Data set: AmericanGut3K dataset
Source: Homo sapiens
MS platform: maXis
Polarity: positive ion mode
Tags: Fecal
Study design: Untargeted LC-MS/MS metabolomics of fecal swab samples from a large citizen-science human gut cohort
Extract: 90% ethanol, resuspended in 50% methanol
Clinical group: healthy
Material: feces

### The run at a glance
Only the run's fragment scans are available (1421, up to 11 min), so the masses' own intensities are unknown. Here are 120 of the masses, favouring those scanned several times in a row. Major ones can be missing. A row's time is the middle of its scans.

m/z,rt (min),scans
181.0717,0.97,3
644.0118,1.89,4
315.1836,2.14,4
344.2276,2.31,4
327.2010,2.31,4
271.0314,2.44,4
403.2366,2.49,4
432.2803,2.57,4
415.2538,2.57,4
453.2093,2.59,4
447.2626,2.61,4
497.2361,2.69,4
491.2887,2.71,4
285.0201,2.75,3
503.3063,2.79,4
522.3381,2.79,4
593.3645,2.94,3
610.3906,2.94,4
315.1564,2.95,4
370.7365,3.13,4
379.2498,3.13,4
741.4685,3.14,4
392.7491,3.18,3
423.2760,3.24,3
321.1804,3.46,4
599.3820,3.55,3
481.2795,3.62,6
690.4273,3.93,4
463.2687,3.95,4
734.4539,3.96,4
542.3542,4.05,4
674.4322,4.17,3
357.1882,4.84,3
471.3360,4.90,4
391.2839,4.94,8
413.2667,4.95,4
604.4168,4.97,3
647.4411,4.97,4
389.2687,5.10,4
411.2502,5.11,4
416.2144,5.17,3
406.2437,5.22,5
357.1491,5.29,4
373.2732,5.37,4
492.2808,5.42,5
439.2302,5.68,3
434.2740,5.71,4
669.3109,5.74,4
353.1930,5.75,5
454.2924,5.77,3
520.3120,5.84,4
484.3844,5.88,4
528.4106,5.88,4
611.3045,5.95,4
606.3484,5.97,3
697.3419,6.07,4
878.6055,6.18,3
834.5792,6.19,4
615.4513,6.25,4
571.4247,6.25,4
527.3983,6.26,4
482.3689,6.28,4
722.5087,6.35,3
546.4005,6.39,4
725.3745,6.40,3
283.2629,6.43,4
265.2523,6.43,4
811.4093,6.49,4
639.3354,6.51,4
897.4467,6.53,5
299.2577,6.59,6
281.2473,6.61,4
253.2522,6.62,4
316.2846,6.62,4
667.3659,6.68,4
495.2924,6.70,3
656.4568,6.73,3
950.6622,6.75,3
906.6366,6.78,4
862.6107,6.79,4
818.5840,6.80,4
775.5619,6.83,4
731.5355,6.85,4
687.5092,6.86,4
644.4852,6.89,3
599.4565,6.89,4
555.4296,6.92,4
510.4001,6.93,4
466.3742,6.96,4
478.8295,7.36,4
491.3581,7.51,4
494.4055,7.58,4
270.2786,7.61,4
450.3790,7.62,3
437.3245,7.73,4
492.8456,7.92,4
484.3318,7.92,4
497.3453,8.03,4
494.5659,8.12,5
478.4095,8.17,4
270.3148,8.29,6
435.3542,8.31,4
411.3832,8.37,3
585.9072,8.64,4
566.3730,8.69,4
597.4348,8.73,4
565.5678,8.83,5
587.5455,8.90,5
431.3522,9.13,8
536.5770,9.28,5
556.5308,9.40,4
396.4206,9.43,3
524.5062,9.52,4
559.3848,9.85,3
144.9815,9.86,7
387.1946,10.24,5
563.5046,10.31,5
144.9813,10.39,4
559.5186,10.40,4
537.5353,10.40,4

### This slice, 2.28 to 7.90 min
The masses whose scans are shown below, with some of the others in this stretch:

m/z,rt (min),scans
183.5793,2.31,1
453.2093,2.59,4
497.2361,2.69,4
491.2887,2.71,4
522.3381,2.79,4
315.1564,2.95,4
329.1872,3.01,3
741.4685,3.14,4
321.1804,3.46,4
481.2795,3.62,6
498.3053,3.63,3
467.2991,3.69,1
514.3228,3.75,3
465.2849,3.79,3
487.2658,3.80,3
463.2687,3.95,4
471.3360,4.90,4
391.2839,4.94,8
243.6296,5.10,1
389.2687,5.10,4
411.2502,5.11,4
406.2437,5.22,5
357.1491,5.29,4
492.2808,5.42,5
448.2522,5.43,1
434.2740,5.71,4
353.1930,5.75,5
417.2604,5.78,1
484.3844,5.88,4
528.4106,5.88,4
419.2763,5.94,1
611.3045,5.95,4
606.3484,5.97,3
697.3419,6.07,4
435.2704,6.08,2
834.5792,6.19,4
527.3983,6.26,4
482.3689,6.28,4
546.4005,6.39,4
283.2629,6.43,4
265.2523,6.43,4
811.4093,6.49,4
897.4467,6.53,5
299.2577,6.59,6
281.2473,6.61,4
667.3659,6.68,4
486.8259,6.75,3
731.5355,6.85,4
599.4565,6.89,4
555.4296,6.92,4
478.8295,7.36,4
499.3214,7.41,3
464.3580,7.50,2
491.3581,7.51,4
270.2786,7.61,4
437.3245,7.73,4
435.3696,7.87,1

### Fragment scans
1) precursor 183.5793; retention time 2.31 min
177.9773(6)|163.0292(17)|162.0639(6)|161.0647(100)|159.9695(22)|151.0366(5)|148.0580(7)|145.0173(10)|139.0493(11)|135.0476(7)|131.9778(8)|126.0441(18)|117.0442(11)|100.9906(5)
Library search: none. Formula: undetermined.

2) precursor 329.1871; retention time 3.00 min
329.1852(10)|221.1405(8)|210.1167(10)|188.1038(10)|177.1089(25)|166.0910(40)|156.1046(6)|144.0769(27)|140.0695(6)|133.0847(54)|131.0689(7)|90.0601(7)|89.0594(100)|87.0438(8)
Tentative composition C19H25N2O3+. A better scan would help confirm this. Confidence 0.72.
Fragment ions:
- 87.0438 = C4H7O2+
- 140.0695 = C7H10NO2+
- 329.1852 = C19H25N2O3+ (precursor)

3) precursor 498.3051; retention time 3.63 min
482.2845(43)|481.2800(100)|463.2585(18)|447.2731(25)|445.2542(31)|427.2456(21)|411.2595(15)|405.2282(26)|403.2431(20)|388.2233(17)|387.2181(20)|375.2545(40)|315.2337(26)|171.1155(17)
Tentative composition C26H44NO8+. A better scan would help confirm this. Confidence 0.83.
Fragment ions:
- 171.1155 = C13H15+
- 375.2545 = C23H35O4+
- 387.2181 = C23H31O5+
- 388.2233 = C23H32O5+•
- 405.2282 = C23H33O6+
- 411.2595 = C22H37NO6+•
- 427.2456 = C26H35O5+
- 481.2800 = C26H41O8+ (NH3 lost)

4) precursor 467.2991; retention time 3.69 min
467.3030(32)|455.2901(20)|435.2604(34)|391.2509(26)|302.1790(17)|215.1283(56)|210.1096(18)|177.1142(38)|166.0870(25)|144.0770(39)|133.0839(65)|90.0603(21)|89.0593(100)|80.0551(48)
Tentative composition C26H43O7+. A better scan would help confirm this.

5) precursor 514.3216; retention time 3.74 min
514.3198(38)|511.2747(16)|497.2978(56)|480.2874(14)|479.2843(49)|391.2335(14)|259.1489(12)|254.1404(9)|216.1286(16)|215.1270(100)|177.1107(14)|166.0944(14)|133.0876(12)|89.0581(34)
C23H48NO11+; most likely C23H44O11 as [M+NH4]+. No structure assigned. Confidence 0.89.
Fragment ions:
- 177.1107 = C8H17O4+
- 215.1270 = C11H19O4+
- 259.1489 = C20H19+
- 479.2843 = C23H43O10+ (H2O + NH3 lost)
- 497.2978 = C23H45O11+ (NH3 lost)
- 514.3198 = C23H48NO11+ (precursor)
Candidates for C23H44O11 [M+NH4]+, with the chance of each:
- O=C(O)CCCCCCCC(=O)OCCOCCOCCOCCOCCOCCOCCO (in silico): 0.20
- other: 0.80

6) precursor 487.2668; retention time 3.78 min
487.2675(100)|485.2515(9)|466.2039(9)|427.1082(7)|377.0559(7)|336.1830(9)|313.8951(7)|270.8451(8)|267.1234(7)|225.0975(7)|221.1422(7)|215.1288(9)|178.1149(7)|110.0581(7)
Tentative composition C26H40NaO7+. Another ion of the same compound would help confirm this.

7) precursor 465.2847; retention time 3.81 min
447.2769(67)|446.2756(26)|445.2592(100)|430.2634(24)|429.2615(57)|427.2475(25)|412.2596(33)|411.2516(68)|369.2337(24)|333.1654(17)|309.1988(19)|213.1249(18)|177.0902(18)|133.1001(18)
Tentative composition C26H41O7+.

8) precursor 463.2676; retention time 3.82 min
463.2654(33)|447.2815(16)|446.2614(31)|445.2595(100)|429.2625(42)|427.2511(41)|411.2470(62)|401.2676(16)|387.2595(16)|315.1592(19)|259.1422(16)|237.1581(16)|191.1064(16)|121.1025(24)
Tentative composition C24H40NaO7+.

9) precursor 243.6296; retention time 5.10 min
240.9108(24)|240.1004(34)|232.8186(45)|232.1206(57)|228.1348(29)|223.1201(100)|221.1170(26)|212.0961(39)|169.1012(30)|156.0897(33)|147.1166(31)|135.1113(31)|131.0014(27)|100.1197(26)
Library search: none. Formula: undetermined.

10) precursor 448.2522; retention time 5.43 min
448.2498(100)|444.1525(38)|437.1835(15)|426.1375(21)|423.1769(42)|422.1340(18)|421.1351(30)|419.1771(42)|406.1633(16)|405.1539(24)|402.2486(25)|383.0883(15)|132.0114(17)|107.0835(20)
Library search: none. Formula: undetermined.

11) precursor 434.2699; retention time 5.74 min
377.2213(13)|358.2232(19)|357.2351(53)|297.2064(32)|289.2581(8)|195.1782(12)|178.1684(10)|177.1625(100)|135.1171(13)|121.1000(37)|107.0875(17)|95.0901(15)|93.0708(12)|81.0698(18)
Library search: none. Formula: undetermined. Fragments with one fitting formula: 135.1171 C10H15+, 81.0698 C6H9+.

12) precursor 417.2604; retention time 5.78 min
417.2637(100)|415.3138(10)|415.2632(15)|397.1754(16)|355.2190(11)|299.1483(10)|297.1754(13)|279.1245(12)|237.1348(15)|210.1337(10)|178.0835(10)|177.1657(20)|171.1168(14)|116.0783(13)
Tentative composition C25H37O5+. A better scan would help confirm this.

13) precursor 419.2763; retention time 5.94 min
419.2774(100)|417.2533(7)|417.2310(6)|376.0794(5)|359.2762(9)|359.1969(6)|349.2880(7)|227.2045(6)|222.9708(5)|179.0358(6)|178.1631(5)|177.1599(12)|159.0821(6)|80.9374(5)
Tentative composition C25H39O5+. A better scan would help confirm this.

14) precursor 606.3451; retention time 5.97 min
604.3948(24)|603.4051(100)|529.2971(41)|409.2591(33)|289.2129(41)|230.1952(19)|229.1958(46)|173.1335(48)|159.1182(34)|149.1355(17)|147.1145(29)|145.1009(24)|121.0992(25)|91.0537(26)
Tentative composition C29H52NO12+. A better scan would help confirm this.

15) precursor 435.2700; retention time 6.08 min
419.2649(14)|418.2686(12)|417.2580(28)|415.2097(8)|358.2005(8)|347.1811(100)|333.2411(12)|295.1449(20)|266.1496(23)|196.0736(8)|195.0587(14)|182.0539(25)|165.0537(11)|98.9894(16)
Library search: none. Formula: undetermined. Mass differences fit H2O to 417.2580.

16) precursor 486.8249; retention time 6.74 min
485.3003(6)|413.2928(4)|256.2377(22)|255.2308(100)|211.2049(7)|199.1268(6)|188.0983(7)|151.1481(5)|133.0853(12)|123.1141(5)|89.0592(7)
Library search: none. Formula: undetermined. Fragments with one fitting formula: 151.1481 C11H19+, 89.0592 C4H9O2+.

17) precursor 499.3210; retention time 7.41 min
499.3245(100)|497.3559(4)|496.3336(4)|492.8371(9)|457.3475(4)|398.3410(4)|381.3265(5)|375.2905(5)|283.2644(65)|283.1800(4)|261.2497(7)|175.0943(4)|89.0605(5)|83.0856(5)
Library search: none. Formula: undetermined. Fragments with one fitting formula: 89.0605 C4H9O2+, 83.0856 C6H11+.

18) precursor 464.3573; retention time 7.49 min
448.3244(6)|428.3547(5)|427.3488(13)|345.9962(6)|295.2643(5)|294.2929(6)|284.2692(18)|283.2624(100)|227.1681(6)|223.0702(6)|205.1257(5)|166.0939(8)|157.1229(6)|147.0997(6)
Tentative composition C24H50NO7+. Confidence 0.58.
Fragment ions:
- 157.1229 = C9H17O2+
- 283.2624 = C18H35O2+
- 448.3244 = C23H46NO7+ (CH4 lost)

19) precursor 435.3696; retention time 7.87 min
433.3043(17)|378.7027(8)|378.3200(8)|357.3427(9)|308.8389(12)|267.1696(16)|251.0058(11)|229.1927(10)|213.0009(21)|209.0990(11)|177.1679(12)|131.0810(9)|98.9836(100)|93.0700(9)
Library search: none. Formula: undetermined. Fragments with one fitting formula: 131.0810 C5H11N2O2+, 93.0700 C7H9+.

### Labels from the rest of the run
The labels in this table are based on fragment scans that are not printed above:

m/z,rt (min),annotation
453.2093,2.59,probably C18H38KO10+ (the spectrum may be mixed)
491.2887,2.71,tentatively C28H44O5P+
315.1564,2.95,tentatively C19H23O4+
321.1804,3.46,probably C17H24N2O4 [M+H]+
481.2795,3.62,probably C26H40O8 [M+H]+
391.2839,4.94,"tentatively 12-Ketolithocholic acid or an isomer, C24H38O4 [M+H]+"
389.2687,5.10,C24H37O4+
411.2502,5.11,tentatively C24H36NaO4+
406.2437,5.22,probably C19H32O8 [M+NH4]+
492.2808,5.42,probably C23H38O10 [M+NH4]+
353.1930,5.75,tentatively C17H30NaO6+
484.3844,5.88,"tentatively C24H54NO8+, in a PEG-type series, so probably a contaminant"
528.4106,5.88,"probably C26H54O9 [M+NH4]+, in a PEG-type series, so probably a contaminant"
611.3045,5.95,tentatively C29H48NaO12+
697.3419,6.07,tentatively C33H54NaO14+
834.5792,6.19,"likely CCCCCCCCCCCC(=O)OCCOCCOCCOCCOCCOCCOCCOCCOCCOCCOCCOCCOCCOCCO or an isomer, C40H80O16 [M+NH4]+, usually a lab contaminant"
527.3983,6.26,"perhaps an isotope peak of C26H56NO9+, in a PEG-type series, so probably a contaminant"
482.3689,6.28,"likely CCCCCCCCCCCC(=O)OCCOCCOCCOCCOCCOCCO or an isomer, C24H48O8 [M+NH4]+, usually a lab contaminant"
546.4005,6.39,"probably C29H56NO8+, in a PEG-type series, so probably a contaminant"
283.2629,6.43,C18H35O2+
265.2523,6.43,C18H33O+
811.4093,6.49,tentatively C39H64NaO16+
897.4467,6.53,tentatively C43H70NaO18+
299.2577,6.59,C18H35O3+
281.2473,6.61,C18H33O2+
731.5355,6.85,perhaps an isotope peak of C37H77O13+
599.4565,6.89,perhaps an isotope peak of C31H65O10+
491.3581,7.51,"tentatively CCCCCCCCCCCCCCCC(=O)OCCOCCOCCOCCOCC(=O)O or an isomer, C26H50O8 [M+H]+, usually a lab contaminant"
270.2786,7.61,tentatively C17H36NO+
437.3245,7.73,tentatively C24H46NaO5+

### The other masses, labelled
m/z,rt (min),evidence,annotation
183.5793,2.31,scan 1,no label
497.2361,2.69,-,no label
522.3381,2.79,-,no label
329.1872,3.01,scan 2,tentatively C19H25N2O3+
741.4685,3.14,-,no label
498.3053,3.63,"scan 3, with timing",probably [M+NH4]+ of the molecule that gives 481.2795 (C26H40O8)
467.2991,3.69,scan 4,"tentatively C26H43O7+, in a PEG-type series, so probably a contaminant"
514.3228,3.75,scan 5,probably C23H44O11 [M+NH4]+
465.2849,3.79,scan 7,tentatively C26H41O7+
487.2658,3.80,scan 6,tentatively C26H40NaO7+
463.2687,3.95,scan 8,tentatively C24H40NaO7+
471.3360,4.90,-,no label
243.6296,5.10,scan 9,no label
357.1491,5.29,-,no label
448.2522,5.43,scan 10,no label
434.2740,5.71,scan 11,no label
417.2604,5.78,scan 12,tentatively C25H37O5+
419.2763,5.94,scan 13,tentatively C25H39O5+
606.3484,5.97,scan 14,tentatively C29H52NO12+
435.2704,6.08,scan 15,no label
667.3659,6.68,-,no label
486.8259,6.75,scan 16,no label
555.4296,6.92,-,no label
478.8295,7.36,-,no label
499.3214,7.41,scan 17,no label
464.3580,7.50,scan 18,tentatively C24H50NO7+
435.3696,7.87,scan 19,no label

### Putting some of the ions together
- At 3.62 min, 2 masses probably come from one molecule, C26H40O8: 481.2795 [M+H]+ and 498.3053 [M+NH4]+.